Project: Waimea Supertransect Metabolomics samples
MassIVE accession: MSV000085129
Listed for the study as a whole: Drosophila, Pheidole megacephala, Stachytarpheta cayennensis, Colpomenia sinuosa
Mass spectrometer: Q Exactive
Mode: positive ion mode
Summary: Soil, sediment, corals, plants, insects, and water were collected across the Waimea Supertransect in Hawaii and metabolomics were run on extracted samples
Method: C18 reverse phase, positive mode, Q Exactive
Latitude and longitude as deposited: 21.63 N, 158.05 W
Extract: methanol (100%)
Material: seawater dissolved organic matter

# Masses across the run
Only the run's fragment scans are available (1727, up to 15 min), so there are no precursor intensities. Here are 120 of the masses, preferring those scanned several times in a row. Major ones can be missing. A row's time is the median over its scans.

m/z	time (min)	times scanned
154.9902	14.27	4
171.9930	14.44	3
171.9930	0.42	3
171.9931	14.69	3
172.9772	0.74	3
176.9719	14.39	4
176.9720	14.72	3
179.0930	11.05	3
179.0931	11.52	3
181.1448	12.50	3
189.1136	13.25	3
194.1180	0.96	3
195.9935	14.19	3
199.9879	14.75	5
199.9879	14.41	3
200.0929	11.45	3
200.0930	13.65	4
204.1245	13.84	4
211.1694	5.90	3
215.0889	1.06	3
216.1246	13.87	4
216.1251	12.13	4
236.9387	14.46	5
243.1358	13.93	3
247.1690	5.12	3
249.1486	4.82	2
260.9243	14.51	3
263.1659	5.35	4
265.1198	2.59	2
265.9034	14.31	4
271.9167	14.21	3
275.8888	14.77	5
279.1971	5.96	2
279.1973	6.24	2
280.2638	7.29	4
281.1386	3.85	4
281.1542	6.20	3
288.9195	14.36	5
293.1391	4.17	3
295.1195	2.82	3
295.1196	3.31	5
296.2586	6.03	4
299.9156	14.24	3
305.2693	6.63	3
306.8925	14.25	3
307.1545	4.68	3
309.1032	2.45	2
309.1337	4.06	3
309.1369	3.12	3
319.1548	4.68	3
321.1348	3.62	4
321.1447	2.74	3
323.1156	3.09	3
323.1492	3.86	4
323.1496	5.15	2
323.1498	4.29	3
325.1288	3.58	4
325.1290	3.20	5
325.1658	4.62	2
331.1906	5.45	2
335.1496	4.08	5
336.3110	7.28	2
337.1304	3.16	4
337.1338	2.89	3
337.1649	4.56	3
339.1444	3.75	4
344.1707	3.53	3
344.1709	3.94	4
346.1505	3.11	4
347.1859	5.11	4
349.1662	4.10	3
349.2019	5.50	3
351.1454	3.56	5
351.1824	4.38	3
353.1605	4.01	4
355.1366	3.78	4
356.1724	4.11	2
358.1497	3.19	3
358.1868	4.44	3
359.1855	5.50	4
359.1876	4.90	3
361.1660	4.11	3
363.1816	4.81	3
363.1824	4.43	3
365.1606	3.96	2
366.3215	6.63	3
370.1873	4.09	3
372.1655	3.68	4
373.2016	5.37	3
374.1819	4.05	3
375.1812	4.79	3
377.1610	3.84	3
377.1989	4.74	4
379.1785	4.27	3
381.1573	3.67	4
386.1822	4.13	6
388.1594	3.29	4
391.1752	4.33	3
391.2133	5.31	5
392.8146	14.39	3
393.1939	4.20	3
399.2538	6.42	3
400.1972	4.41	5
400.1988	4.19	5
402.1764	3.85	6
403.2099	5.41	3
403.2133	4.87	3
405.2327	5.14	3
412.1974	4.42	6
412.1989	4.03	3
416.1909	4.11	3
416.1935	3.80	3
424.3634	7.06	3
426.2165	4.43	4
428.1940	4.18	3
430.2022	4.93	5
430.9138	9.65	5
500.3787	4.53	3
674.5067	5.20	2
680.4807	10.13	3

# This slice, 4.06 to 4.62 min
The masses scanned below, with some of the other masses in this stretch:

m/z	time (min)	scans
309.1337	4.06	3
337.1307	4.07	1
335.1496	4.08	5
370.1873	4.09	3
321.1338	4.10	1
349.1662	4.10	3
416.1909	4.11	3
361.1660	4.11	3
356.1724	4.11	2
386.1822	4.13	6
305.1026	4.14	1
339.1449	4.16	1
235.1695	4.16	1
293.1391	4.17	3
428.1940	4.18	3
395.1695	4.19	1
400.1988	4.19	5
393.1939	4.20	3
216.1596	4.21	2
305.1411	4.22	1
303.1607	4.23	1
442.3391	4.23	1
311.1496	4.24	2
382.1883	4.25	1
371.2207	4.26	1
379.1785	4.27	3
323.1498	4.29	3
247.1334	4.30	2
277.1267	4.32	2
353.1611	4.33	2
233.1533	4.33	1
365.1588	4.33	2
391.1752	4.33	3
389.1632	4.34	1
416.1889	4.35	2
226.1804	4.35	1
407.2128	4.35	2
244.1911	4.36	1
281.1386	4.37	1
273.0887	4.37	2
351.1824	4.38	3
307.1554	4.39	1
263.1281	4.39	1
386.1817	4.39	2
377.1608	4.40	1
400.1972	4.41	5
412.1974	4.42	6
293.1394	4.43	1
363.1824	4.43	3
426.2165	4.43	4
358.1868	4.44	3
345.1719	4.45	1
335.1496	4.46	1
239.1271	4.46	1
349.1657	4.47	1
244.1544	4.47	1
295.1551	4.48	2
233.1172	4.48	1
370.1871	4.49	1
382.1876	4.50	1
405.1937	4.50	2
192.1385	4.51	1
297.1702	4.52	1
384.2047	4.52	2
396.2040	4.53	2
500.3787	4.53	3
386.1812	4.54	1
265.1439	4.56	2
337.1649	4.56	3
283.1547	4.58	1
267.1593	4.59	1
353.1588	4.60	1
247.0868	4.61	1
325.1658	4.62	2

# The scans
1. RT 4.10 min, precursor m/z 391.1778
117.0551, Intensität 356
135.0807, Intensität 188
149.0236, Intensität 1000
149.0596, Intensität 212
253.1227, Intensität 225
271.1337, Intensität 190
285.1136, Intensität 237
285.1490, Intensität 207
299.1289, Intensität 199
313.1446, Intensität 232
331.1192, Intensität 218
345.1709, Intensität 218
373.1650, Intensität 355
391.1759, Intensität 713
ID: Tentative composition C21H27O7+. A better scan would help confirm this. Estimated probability 0.60.
Annotated peaks: 391.1759: precursor; 373.1650: C21H25O6+ (H2O lost); 345.1709: C20H25O5+ (CH2O2 lost); 331.1192: C18H19O6+ (C3H8O lost); 313.1446: C19H21O4+ (C2H6O3 lost); 299.1289: C18H19O4+ (C3H8O3 lost); 285.1490: C18H21O3+ (C3H6O4 lost); 285.1136: C17H17O4+ (C4H10O3 lost); 271.1337: C17H19O3+ (C4H8O4 lost); 253.1227: C17H17O2+ (C4H10O5 lost); 149.0596: C9H9O2+; 149.0236: C8H5O3+; 135.0807: C9H11O+; 117.0551: C5H9O3+
Candidates for C21H26O7 [M+H]+, with the chance of each: 34% Salvinorin B, COC(=O)C1CC(O)C(=O)C2C1(C)CCC1C(=O)OC(c3ccoc3)CC12C; 66% none of these

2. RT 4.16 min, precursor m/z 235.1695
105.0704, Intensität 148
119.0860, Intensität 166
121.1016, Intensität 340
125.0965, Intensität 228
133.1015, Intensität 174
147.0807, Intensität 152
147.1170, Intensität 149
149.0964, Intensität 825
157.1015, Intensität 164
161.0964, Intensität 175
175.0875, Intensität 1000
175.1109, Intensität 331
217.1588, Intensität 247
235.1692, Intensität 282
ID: The ion is C15H23O2+. Estimated probability 1.00.
Annotated peaks: 235.1692: precursor; 217.1588: C15H21O+ (H2O lost); 161.0964: C11H13O+ (C4H10O lost); 157.1015: C12H13+; 149.0964: C10H13O+ (C5H10O lost); 147.1170: C11H15+ (C4H8O2 lost); 147.0807: C10H11O+ (C5H12O lost); 133.1015: C10H13+ (C5H10O2 lost); 125.0965: C8H13O+ (C7H10O lost); 121.1016: C9H13+ (C6H10O2 lost); 119.0860: C9H11+ (C6H12O2 lost); 105.0704: C8H9+ (C7H14O2 lost)

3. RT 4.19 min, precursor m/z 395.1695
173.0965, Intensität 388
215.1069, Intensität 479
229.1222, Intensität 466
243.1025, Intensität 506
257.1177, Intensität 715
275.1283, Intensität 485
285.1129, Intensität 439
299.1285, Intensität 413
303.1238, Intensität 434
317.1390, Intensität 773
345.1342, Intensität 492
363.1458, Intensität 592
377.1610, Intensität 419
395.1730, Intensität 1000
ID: Likely formula C20H26O8 ([M+H]+, ion C20H27O8+). Estimated probability 0.93.
Annotated peaks: 395.1730: precursor; 377.1610: C20H25O7+ (H2O lost); 363.1458: C19H23O7+ (CH4O lost); 345.1342: C19H21O6+; 317.1390: C18H21O5+ (C2H6O3 lost); 303.1238: C17H19O5+ (C3H8O3 lost); 299.1285: C18H19O4+; 285.1129: C17H17O4+; 275.1283: C16H19O4+ (C4H8O4 lost); 257.1177: C16H17O3+ (C4H10O5 lost); 243.1025: C15H15O3+ (C5H12O5 lost); 229.1222: C15H17O2+ (C5H10O6 lost); 215.1069: C14H15O2+ (C6H12O6 lost); 173.0965: C12H13O+

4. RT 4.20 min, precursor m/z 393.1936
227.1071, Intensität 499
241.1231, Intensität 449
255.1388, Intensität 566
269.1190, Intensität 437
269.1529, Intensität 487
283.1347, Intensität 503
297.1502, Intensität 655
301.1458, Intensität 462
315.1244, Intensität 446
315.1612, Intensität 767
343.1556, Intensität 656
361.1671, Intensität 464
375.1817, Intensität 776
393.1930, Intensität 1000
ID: Likely formula C21H28O7 ([M+H]+, ion C21H29O7+). Estimated probability 0.86.
Annotated peaks: 393.1930: precursor; 375.1817: C21H27O6+ (H2O lost); 361.1671: C20H25O6+ (CH4O lost); 343.1556: C20H23O5+; 315.1612: C19H23O4+ (C2H6O3 lost); 315.1244: C18H19O5+; 301.1458: C18H21O4+ (C3H8O3 lost); 297.1502: C19H21O3+; 283.1347: C18H19O3+; 255.1388: C17H19O2+ (C4H10O5 lost); 241.1231: C16H17O2+ (C5H12O5 lost); 227.1071: C15H15O2+ (C6H14O5 lost)

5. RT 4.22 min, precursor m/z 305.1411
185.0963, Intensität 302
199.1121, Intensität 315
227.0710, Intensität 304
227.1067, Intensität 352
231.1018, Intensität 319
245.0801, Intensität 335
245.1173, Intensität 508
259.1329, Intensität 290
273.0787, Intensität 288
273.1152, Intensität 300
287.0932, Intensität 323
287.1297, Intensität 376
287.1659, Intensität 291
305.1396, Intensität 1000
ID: Losses from the precursor: CH4O to 273.1152. No confident formula. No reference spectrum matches.

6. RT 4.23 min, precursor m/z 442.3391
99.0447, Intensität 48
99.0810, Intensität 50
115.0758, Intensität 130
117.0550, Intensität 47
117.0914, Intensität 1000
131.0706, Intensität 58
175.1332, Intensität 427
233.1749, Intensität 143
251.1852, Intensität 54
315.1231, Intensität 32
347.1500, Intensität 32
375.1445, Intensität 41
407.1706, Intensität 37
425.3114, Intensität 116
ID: Tentatively PPG (7), CC(O)COC(C)COC(C)COC(C)COC(C)COC(C)COC(C)CO (C21H44O8, [M+NH4]+). Estimated probability 0.66. Likely class: Organooxygen compounds.
Annotated peaks: 425.3114: C21H45O8+ (NH3 lost); 251.1852: C12H27O5+ (C9H21NO3 lost); 233.1749: C12H25O4+; 175.1332: C9H19O3+; 131.0706: C6H11O3+; 117.0914: C6H13O2+; 117.0550: C5H9O3+; 115.0758: C6H11O2+; 99.0810: C6H11O+; 99.0447: C5H7O2+
Candidates for C21H44O8 [M+NH4]+, with the chance of each: 66% PPG (7), CC(O)COC(C)COC(C)COC(C)COC(C)COC(C)COC(C)CO; 4% CC(O)COCC(C)OCC(C)OCC(C)OCC(C)OCC(C)OCC(C)O; 30% none of these

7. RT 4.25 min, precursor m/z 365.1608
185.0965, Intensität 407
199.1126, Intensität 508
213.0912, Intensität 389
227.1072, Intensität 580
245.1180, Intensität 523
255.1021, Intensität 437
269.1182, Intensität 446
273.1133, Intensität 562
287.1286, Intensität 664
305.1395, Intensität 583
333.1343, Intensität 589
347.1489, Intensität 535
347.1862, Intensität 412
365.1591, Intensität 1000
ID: Likely formula C19H24O7 ([M+H]+, ion C19H25O7+). Estimated probability 0.77.
Annotated peaks: 365.1591: precursor; 347.1489: C19H23O6+ (H2O lost); 333.1343: C18H21O6+ (CH4O lost); 305.1395: C17H21O5+ (C2H4O2 lost); 287.1286: C17H19O4+ (C2H6O3 lost); 273.1133: C16H17O4+ (C3H8O3 lost); 269.1182: C17H17O3+; 255.1021: C16H15O3+; 245.1180: C15H17O3+ (C4H8O4 lost); 227.1072: C15H15O2+ (C4H10O5 lost); 213.0912: C14H13O2+ (C5H12O5 lost); 199.1126: C14H15O+ (C5H10O6 lost); 185.0965: C13H13O+ (C6H12O6 lost)

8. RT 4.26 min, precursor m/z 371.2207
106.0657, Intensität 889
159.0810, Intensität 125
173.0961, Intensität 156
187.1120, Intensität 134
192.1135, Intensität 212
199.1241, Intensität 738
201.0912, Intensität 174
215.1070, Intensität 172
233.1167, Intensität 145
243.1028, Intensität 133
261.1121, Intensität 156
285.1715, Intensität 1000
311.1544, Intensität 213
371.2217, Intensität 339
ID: Low-mass fragments fit 106.0657 C7H8N+. No confident formula. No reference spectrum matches.

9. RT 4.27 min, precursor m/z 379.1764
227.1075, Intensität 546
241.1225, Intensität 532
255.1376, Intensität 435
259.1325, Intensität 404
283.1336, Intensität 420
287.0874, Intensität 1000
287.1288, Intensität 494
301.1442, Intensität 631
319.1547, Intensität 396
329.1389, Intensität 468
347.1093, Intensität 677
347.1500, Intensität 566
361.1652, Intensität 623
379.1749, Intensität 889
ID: Likely formula C20H26O7 ([M+H]+, ion C20H27O7+). Estimated probability 0.95.
Annotated peaks: 379.1749: precursor; 361.1652: C20H25O6+ (H2O lost); 347.1500: C19H23O6+ (CH4O lost); 329.1389: C19H21O5+; 319.1547: C18H23O5+ (C2H4O2 lost); 301.1442: C18H21O4+ (C2H6O3 lost); 287.1288: C17H19O4+ (C3H8O3 lost); 283.1336: C18H19O3+; 259.1325: C16H19O3+ (C4H8O4 lost); 255.1376: C17H19O2+ (C3H8O5 lost); 241.1225: C16H17O2+ (C4H10O5 lost); 227.1075: C15H15O2+ (C5H12O5 lost)

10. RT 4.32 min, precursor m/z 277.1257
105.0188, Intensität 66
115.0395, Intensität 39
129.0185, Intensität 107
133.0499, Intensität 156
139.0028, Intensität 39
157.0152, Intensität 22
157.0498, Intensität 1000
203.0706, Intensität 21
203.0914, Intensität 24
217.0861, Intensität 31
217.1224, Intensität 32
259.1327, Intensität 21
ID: Candidate ion formulas, none certain: C10H22NaO7+ 0.14. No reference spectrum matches.

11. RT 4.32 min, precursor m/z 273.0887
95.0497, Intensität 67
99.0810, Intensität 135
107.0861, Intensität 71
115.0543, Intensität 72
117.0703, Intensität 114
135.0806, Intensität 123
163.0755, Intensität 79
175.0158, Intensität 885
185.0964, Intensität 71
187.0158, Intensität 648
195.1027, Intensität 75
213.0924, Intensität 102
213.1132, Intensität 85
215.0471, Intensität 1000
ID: Tentative composition C12H18O5P+. Estimated probability 0.78.
Annotated peaks: 215.0471: C9H12O4P+ (C3H6O lost); 187.0158: C7H8O4P+ (C5H10O lost); 175.0158: C6H8O4P+ (C6H10O lost); 163.0755: C10H11O2+ (C2H7O3P lost); 135.0806: C9H11O+ (C3H7O4P lost); 117.0703: C9H9+ (C3H9O5P lost); 115.0543: C9H7+; 107.0861: C8H11+ (C4H7O5P lost); 99.0810: C6H11O+ (C6H7O4P lost); 95.0497: C6H7O+ (C6H11O4P lost)

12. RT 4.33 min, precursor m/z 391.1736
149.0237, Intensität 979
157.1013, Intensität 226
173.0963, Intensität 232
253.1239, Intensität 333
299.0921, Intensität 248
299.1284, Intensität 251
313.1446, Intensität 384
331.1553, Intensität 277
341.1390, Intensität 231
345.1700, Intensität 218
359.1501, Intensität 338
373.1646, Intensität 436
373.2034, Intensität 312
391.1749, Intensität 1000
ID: Likely formula C21H26O7 ([M+H]+, ion C21H27O7+). A better scan would help confirm this. Estimated probability 0.71.
Annotated peaks: 391.1749: precursor; 373.1646: C21H25O6+ (H2O lost); 359.1501: C20H23O6+ (CH4O lost); 345.1700: C20H25O5+ (CH2O2 lost); 341.1390: C20H21O5+; 331.1553: C19H23O5+ (C2H4O2 lost); 313.1446: C19H21O4+ (C2H6O3 lost); 299.1284: C18H19O4+ (C3H8O3 lost); 253.1239: C17H17O2+ (C4H10O5 lost); 173.0963: C12H13O+; 157.1013: C12H13+; 149.0237: C8H5O3+

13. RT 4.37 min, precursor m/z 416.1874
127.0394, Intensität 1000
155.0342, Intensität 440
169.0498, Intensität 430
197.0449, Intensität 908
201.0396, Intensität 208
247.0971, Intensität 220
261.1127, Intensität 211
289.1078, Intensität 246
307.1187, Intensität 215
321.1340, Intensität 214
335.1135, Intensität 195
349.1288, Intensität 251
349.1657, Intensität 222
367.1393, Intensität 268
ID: Candidate ion formulas, none certain: C17H31NNaO9+ 0.11. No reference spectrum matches.

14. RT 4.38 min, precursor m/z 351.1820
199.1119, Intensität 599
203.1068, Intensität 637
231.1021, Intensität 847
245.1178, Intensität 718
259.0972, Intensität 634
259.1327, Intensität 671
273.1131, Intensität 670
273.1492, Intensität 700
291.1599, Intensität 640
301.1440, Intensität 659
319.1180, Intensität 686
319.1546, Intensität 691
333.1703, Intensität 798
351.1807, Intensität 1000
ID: Likely formula C19H26O6 ([M+H]+, ion C19H27O6+). Estimated probability 0.83.
Annotated peaks: 351.1807: precursor; 333.1703: C19H25O5+ (H2O lost); 319.1546: C18H23O5+ (CH4O lost); 301.1440: C18H21O4+; 291.1599: C17H23O4+ (C2H4O2 lost); 273.1492: C17H21O3+ (C2H6O3 lost); 273.1131: C16H17O4+; 259.1327: C16H19O3+ (C3H8O3 lost); 245.1178: C15H17O3+ (C4H10O3 lost); 231.1021: C14H15O3+ (C5H12O3 lost); 203.1068: C13H15O2+ (C6H12O4 lost); 199.1119: C14H15O+ (C5H12O5 lost)

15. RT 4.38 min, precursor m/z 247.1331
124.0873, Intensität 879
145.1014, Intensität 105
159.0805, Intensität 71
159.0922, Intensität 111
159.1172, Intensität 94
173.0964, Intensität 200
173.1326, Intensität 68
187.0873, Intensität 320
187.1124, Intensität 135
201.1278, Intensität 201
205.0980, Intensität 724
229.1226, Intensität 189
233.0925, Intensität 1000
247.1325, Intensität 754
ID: The ion is C15H19O3+.

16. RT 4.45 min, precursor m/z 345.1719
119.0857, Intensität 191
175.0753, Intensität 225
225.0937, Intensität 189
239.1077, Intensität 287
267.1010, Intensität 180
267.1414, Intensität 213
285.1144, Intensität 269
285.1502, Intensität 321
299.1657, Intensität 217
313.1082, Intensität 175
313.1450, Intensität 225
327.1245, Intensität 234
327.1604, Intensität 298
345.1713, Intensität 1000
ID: The ion is C20H25O5+. A better scan would help confirm this. Estimated probability 0.97.
Annotated peaks: 345.1713: precursor; 327.1604: C20H23O4+ (H2O lost); 313.1450: C19H21O4+ (CH4O lost); 299.1657: C19H23O3+ (CH2O2 lost); 285.1502: C18H21O3+ (C2H4O2 lost); 285.1144: C17H17O4+ (C3H8O lost); 239.1077: C16H15O2+ (C4H10O3 lost); 175.0753: C11H11O2+ (C9H14O3 lost); 119.0857: C9H11+

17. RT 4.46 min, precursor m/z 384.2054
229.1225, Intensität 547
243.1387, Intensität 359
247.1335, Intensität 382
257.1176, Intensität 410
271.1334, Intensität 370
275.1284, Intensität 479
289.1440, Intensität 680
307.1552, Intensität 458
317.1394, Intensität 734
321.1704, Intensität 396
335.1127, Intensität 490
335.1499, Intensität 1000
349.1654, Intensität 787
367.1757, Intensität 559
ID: No confident formula. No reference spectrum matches.

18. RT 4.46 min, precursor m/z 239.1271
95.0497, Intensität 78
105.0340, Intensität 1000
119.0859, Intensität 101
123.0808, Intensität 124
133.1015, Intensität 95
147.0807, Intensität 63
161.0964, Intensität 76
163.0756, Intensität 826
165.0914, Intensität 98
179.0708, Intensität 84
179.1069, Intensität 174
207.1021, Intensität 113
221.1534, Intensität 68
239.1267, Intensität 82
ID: Likely formula C13H18O4 ([M+H]+, ion C13H19O4+). Estimated probability 0.87. Likely class: Benzene and substituted derivatives.
Annotated peaks: 239.1267: precursor; 207.1021: C12H15O3+ (CH4O lost); 179.1069: C11H15O2+ (C2H4O2 lost); 179.0708: C10H11O3+ (C3H8O lost); 165.0914: C10H13O2+ (C3H6O2 lost); 163.0756: C10H11O2+ (C3H8O2 lost); 161.0964: C11H13O+ (C2H6O3 lost); 147.0807: C10H11O+ (C3H8O3 lost); 133.1015: C10H13+ (C3H6O4 lost); 123.0808: C8H11O+ (C5H8O3 lost); 119.0859: C9H11+ (C4H8O4 lost); 105.0340: C7H5O+ (C6H14O3 lost); 95.0497: C6H7O+ (C7H12O3 lost)

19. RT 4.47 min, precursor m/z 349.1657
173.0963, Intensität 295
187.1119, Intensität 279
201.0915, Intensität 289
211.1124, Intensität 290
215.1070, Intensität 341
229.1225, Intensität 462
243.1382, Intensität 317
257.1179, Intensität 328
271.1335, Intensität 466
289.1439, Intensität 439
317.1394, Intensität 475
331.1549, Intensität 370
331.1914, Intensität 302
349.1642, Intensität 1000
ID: The ion is C19H25O6+. Estimated probability 1.00.
Annotated peaks: 349.1642: precursor; 331.1549: C19H23O5+ (H2O lost); 317.1394: C18H21O5+ (CH4O lost); 289.1439: C17H21O4+ (C2H4O2 lost); 271.1335: C17H19O3+ (C2H6O3 lost); 257.1179: C16H17O3+ (C3H8O3 lost); 243.1382: C16H19O2+ (C3H6O4 lost); 229.1225: C15H17O2+ (C4H8O4 lost); 215.1070: C14H15O2+ (C5H10O4 lost); 211.1124: C15H15O+ (C4H10O5 lost); 201.0915: C13H13O2+ (C6H12O4 lost); 187.1119: C13H15O+ (C6H10O5 lost); 173.0963: C12H13O+ (C7H12O5 lost)

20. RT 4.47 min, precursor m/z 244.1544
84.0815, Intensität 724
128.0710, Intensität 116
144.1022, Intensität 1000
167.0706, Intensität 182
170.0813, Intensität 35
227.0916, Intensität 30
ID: Level 2: Icaridin acid | C12H21NO4 | [M+H]+ | CCC(C)OC(=O)N1CCCCC1CC(=O)O.
Annotated peaks: 170.0813: C8H12NO3+ (piece *C(=O)N1CCCCC1CC(=O)O); 144.1022: C7H14NO2+ (piece *N1CCCCC1CC(=O)O); 128.0710: C6H10NO2+ (C6H12O2 lost); 84.0815: C5H10N+ tetrahydropyridinium (piperidine type)

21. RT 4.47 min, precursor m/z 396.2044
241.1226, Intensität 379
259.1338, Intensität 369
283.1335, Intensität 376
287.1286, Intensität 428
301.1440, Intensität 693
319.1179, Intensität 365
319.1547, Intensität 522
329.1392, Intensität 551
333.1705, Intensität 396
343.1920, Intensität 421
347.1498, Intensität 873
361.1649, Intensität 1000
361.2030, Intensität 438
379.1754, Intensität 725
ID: Candidate ion formulas, none certain: C20H30NO7+ 0.18. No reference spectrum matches.

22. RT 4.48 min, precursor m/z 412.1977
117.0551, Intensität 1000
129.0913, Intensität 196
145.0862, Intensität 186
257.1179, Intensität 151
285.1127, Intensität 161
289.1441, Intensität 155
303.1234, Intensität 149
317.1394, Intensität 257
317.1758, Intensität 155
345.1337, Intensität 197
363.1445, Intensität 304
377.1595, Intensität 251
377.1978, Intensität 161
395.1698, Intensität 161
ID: Likely formula C20H26O8 ([M+NH4]+, ion C20H30NO8+). A better scan would help confirm this. Estimated probability 0.88.
Annotated peaks: 395.1698: C20H27O8+ (NH3 lost); 377.1595: C20H25O7+ (H2O + NH3 lost); 363.1445: C19H23O7+; 345.1337: C19H21O6+; 317.1758: C19H25O4+ (CH5NO4 lost); 317.1394: C18H21O5+; 303.1234: C17H19O5+; 289.1441: C17H21O4+ (C3H9NO4 lost); 285.1127: C17H17O4+; 145.0862: C7H13O3+; 129.0913: C7H13O2+; 117.0551: C5H9O3+

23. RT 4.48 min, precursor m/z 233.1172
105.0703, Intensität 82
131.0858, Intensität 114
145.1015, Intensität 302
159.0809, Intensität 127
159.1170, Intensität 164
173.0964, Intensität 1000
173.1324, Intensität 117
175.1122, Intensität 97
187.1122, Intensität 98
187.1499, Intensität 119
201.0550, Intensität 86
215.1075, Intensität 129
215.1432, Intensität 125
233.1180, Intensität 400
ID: The ion is C14H17O3+. Estimated probability 1.00.
Annotated peaks: 233.1180: precursor; 215.1075: C14H15O2+ (H2O lost); 187.1122: C13H15O+ (CH2O2 lost); 175.1122: C12H15O+ (C2H2O2 lost); 173.0964: C12H13O+ (C2H4O2 lost); 159.1170: C12H15+ (C2H2O3 lost); 159.0809: C11H11O+ (C3H6O2 lost); 145.1015: C11H13+ (C3H4O3 lost); 131.0858: C10H11+ (C4H6O3 lost); 105.0703: C8H9+ (C6H8O3 lost)

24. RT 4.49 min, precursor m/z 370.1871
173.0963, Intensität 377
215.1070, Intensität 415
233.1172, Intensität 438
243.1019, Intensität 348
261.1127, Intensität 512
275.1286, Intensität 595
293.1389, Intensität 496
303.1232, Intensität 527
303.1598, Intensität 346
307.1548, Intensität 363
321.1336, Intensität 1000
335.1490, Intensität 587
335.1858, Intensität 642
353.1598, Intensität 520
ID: Likely formula C18H24O7 ([M+NH4]+, ion C18H28NO7+). Estimated probability 0.97.
Annotated peaks: 353.1598: C18H25O7+ (NH3 lost); 335.1490: C18H23O6+ (H2O + NH3 lost); 321.1336: C17H21O6+; 307.1548: C17H23O5+ (CH5NO2 lost); 303.1232: C17H19O5+; 293.1389: C16H21O5+ (C2H7NO2 lost); 275.1286: C16H19O4+; 261.1127: C15H17O4+; 243.1019: C15H15O3+; 233.1172: C14H17O3+ (C4H11NO4 lost); 173.0963: C12H13O+ (C6H15NO6 lost)

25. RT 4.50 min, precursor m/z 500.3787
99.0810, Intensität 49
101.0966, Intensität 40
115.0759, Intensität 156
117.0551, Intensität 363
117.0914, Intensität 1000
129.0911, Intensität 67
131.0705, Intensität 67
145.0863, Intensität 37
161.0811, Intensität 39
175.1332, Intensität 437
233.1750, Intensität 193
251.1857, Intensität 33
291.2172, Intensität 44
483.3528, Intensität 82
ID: Likely PPG (8), CC(O)COC(C)COC(C)COC(C)COC(C)COC(C)COC(C)COC(C)CO or a close isomer (C24H50O9, [M+NH4]+). Estimated probability 0.71.
Annotated peaks: 483.3528: C24H51O9+ (NH3 lost); 233.1750: C12H25O4+; 175.1332: C9H19O3+; 131.0705: C6H11O3+; 129.0911: C7H13O2+; 117.0914: C6H13O2+; 117.0551: C5H9O3+; 115.0759: C6H11O2+; 101.0966: C6H13O+; 99.0810: C6H11O+
Candidates for C24H50O9 [M+NH4]+, with the chance of each: 18% PPG (8), CC(O)COC(C)COC(C)COC(C)COC(C)COC(C)COC(C)COC(C)CO; 82% none of these

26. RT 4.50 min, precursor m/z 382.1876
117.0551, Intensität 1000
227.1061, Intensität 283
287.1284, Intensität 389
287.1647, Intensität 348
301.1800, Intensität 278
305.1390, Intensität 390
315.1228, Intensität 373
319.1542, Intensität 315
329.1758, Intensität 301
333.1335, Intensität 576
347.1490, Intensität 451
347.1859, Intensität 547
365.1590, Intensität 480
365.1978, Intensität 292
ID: Likely formula C19H24O7 ([M+NH4]+, ion C19H28NO7+). Estimated probability 0.94.
Annotated peaks: 365.1590: C19H25O7+ (NH3 lost); 347.1490: C19H23O6+ (H2O + NH3 lost); 333.1335: C18H21O6+; 319.1542: C18H23O5+ (CH5NO2 lost); 315.1228: C18H19O5+; 305.1390: C17H21O5+ (C2H7NO2 lost); 287.1647: C18H23O3+ (CH5NO4 lost); 287.1284: C17H19O4+; 117.0551: C5H9O3+

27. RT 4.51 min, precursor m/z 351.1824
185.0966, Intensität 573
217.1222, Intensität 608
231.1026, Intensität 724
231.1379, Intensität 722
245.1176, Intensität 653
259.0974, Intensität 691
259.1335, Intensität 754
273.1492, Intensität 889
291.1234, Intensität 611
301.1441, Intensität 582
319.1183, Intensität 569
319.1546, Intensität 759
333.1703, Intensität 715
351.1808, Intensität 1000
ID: Likely formula C19H26O6 ([M+H]+, ion C19H27O6+). Estimated probability 0.84.
Annotated peaks: 351.1808: precursor; 333.1703: C19H25O5+ (H2O lost); 319.1546: C18H23O5+ (CH4O lost); 301.1441: C18H21O4+; 291.1234: C16H19O5+ (C3H8O lost); 273.1492: C17H21O3+ (C2H6O3 lost); 259.1335: C16H19O3+ (C3H8O3 lost); 245.1176: C15H17O3+ (C4H10O3 lost); 231.1379: C15H19O2+ (C4H8O4 lost); 231.1026: C14H15O3+ (C5H12O3 lost); 217.1222: C14H17O2+ (C5H10O4 lost); 185.0966: C13H13O+ (C6H14O5 lost)

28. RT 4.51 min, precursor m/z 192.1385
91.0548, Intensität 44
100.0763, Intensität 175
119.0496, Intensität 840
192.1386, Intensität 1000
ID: C12H17NO, seen as [M+H]+; assigned to DEET, CCN(CC)C(=O)c1cccc(C)c1. Estimated probability 0.94. Likely class: Benzene and substituted derivatives.
Annotated peaks: 192.1386: precursor; 119.0496: C8H7O+ (piece *C(=O)c1cccc(C)c1); 100.0763: C5H10NO+ (piece *C(=O)N(CC)CC); 91.0548: C7H7+ (piece *c1cccc(C)c1)
Candidates for C12H17NO [M+H]+, with the chance of each: 94% DEET, CCN(CC)C(=O)c1cccc(C)c1; 6% none of these

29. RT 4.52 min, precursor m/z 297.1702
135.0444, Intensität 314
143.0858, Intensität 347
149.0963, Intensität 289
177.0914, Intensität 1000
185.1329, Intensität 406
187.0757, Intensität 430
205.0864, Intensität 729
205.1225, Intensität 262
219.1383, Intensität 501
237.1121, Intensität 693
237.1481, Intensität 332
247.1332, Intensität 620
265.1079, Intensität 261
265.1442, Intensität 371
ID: The ion is C16H25O5+. Estimated probability 1.00.
Annotated peaks: 265.1442: C15H21O4+ (CH4O lost); 247.1332: C15H19O3+; 237.1121: C13H17O4+ (C3H8O lost); 219.1383: C14H19O2+ (C2H6O3 lost); 205.1225: C13H17O2+ (C3H8O3 lost); 185.1329: C14H17+; 177.0914: C11H13O2+ (C5H12O3 lost); 149.0963: C10H13O+ (C6H12O4 lost); 143.0858: C11H11+; 135.0444: C8H7O2+ (C8H18O3 lost)

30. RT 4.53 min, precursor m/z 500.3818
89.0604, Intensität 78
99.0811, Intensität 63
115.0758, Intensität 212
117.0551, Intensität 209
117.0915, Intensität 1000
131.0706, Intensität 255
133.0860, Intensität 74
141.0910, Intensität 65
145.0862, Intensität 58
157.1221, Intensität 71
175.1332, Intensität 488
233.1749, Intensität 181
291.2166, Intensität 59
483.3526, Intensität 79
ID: Tentatively PPG (8), CC(O)COC(C)COC(C)COC(C)COC(C)COC(C)COC(C)COC(C)CO (C24H50O9, [M+NH4]+). Estimated probability 0.61. Likely class: Organooxygen compounds.
Annotated peaks: 483.3526: C24H51O9+ (NH3 lost); 233.1749: C12H25O4+; 175.1332: C9H19O3+; 157.1221: C9H17O2+; 145.0862: C7H13O3+; 141.0910: C8H13O2+; 133.0860: C6H13O3+; 131.0706: C6H11O3+; 117.0915: C6H13O2+; 117.0551: C5H9O3+; 115.0758: C6H11O2+; 99.0811: C6H11O+; 89.0604: C4H9O2+
Candidates for C24H50O9 [M+NH4]+, with the chance of each: 61% PPG (8), CC(O)COC(C)COC(C)COC(C)COC(C)COC(C)COC(C)COC(C)CO; 5% OCCCOCCCOCCCOCCCOCCCOCCCOCCCOCCCO; 4% CC(O)COC(C)COC(C)COC(C)COCC(C)OCC(C)OCC(C)OCC(C)O; 30% none of these

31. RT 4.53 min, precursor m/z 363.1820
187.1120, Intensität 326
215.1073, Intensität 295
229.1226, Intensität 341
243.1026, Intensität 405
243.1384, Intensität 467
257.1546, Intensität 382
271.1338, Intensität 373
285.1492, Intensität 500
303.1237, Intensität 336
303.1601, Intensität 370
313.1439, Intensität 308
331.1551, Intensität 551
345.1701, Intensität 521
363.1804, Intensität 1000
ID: Likely formula C20H26O6 ([M+H]+, ion C20H27O6+). Estimated probability 0.88.
Annotated peaks: 363.1804: precursor; 345.1701: C20H25O5+ (H2O lost); 331.1551: C19H23O5+ (CH4O lost); 313.1439: C19H21O4+; 303.1601: C18H23O4+ (C2H4O2 lost); 303.1237: C17H19O5+ (C3H8O lost); 285.1492: C18H21O3+ (C2H6O3 lost); 271.1338: C17H19O3+ (C3H8O3 lost); 257.1546: C17H21O2+ (C3H6O4 lost); 243.1384: C16H19O2+ (C4H8O4 lost); 243.1026: C15H15O3+ (C5H12O3 lost); 229.1226: C15H17O2+ (C5H10O4 lost); 215.1073: C14H15O2+ (C6H12O4 lost); 187.1120: C13H15O+ (C7H12O5 lost)

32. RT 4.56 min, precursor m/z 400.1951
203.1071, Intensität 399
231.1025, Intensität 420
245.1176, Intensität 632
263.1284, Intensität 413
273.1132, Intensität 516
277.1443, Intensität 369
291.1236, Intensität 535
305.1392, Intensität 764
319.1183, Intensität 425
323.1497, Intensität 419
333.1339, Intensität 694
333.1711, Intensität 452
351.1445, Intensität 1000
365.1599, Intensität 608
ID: Likely formula C19H26O8 ([M+NH4]+, ion C19H30NO8+). Estimated probability 0.97.
Annotated peaks: 365.1599: C19H25O7+ (H2O + NH3 lost); 351.1445: C18H23O7+; 333.1339: C18H21O6+; 323.1497: C17H23O6+ (C2H7NO2 lost); 319.1183: C17H19O6+; 305.1392: C17H21O5+; 291.1236: C16H19O5+; 277.1443: C16H21O4+ (C3H9NO4 lost); 273.1132: C16H17O4+; 263.1284: C15H19O4+ (C4H11NO4 lost); 203.1071: C13H15O2+ (C6H15NO6 lost)

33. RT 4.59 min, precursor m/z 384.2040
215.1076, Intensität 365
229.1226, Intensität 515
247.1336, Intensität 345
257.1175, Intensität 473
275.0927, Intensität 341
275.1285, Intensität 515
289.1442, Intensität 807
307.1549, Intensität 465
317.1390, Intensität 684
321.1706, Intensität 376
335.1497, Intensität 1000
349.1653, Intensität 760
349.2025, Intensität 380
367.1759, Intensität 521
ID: Likely formula C19H26O7 ([M+NH4]+, ion C19H30NO7+). Estimated probability 0.97.
Annotated peaks: 367.1759: C19H27O7+ (NH3 lost); 349.1653: C19H25O6+ (H2O + NH3 lost); 335.1497: C18H23O6+; 321.1706: C18H25O5+ (CH5NO2 lost); 317.1390: C18H21O5+; 307.1549: C17H23O5+ (C2H7NO2 lost); 289.1442: C17H21O4+; 275.1285: C16H19O4+; 257.1175: C16H17O3+; 247.1336: C15H19O3+ (C4H11NO4 lost)

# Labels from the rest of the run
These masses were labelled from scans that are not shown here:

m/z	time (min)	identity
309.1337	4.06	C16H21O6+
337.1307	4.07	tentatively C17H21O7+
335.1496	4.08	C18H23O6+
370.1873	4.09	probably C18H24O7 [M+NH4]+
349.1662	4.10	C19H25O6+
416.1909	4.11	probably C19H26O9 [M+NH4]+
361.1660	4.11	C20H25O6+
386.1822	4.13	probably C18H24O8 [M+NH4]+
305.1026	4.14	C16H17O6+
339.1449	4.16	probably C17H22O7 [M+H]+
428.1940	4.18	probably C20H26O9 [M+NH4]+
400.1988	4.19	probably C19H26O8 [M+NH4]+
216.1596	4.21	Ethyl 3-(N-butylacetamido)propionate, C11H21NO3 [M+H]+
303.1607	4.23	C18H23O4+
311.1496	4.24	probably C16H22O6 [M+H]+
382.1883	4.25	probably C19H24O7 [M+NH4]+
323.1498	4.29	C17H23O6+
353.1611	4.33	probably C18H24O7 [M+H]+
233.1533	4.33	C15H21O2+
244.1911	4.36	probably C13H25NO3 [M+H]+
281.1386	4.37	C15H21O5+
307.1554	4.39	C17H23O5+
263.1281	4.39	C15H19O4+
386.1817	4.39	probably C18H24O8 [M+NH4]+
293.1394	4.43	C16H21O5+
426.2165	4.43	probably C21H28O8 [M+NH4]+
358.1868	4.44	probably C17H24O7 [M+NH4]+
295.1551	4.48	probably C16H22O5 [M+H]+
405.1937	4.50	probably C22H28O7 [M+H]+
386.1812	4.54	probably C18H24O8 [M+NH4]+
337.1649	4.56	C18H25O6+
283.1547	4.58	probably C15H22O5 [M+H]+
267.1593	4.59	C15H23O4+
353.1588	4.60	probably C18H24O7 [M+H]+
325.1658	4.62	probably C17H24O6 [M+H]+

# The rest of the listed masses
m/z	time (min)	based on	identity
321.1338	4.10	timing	probably [M+H-H2O]+ of the molecule that gives 339.1449 (C17H22O7)
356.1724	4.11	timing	probably [M+NH4]+ of the molecule that gives 339.1449 (C17H22O7)
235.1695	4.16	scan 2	C15H23O2+
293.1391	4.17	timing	probably [M+H-H2O]+ of the molecule that gives 311.1496 (C16H22O6)
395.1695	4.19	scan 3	probably C20H26O8 [M+H]+
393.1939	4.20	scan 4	probably C21H28O7 [M+H]+
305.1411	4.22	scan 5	no label
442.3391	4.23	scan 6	tentatively PPG (7), C21H44O8 [M+NH4]+, usually a lab contaminant
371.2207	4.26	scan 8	no label
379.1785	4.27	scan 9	probably C20H26O7 [M+H]+
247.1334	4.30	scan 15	probably C15H19O3+
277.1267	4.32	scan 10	no label
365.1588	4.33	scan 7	probably C19H24O7 [M+H]+
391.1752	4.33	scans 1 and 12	probably C21H26O7 [M+H]+
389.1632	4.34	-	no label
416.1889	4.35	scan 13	no label
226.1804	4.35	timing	probably [M+H-H2O]+ of the molecule that gives 244.1911 (C13H25NO3)
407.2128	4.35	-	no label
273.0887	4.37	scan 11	tentatively C12H18O5P+
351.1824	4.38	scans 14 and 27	probably C19H26O6 [M+H]+
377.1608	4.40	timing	probably [M+H-H2O]+ of the molecule that gives 412.1974 (C20H26O8)
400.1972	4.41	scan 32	probably C19H26O8 [M+NH4]+
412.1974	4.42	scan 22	probably C20H26O8 [M+NH4]+
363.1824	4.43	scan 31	probably C20H26O6 [M+H]+
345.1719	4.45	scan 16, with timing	probably [M+H-H2O]+ of the molecule that gives 363.1824 (C20H26O6)
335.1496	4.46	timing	probably [M+H-H2O]+ of the molecule that gives 370.1871 (C18H24O7)
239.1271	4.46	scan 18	probably C13H18O4 [M+H]+
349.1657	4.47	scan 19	C19H25O6+
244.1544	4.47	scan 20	putatively Icaridin acid, C12H21NO4 [M+H]+
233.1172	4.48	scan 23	C14H17O3+
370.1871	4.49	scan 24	probably C18H24O7 [M+NH4]+
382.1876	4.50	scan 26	probably C19H24O7 [M+NH4]+
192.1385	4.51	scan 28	DEET, C12H17NO [M+H]+
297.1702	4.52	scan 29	C16H25O5+
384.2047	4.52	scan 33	probably C19H26O7 [M+NH4]+
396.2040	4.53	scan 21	no label
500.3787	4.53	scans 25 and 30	likely PPG (8) or an isomer, C24H50O9 [M+NH4]+, usually a lab contaminant
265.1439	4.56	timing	probably [M+H-H2O]+ of the molecule that gives 283.1547 (C15H22O5)
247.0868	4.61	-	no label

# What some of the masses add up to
- At 4.16 min, 3 masses probably come from one molecule, C17H22O7: 339.1449 [M+H]+, 356.1724 [M+NH4]+ and 321.1338 [M+H-H2O]+.
- At 4.24 min, 2 masses probably come from one molecule, C16H22O6: 311.1496 [M+H]+ and 293.1391 [M+H-H2O]+.
- At 4.36 min, 2 masses probably come from one molecule, C13H25NO3: 244.1911 [M+H]+ and 226.1804 [M+H-H2O]+.
- At 4.42 min, 2 masses probably come from one molecule, C20H26O8: 412.1974 [M+NH4]+ and 377.1608 [M+H-H2O]+.
- At 4.43 min, 2 masses probably come from one molecule, C20H26O6: 363.1824 [M+H]+ and 345.1719 [M+H-H2O]+.
- At 4.49 min, 2 masses probably come from one molecule, C18H24O7: 370.1871 [M+NH4]+ and 335.1496 [M+H-H2O]+.
- At 4.58 min, 2 masses probably come from one molecule, C15H22O5: 283.1547 [M+H]+ and 265.1439 [M+H-H2O]+.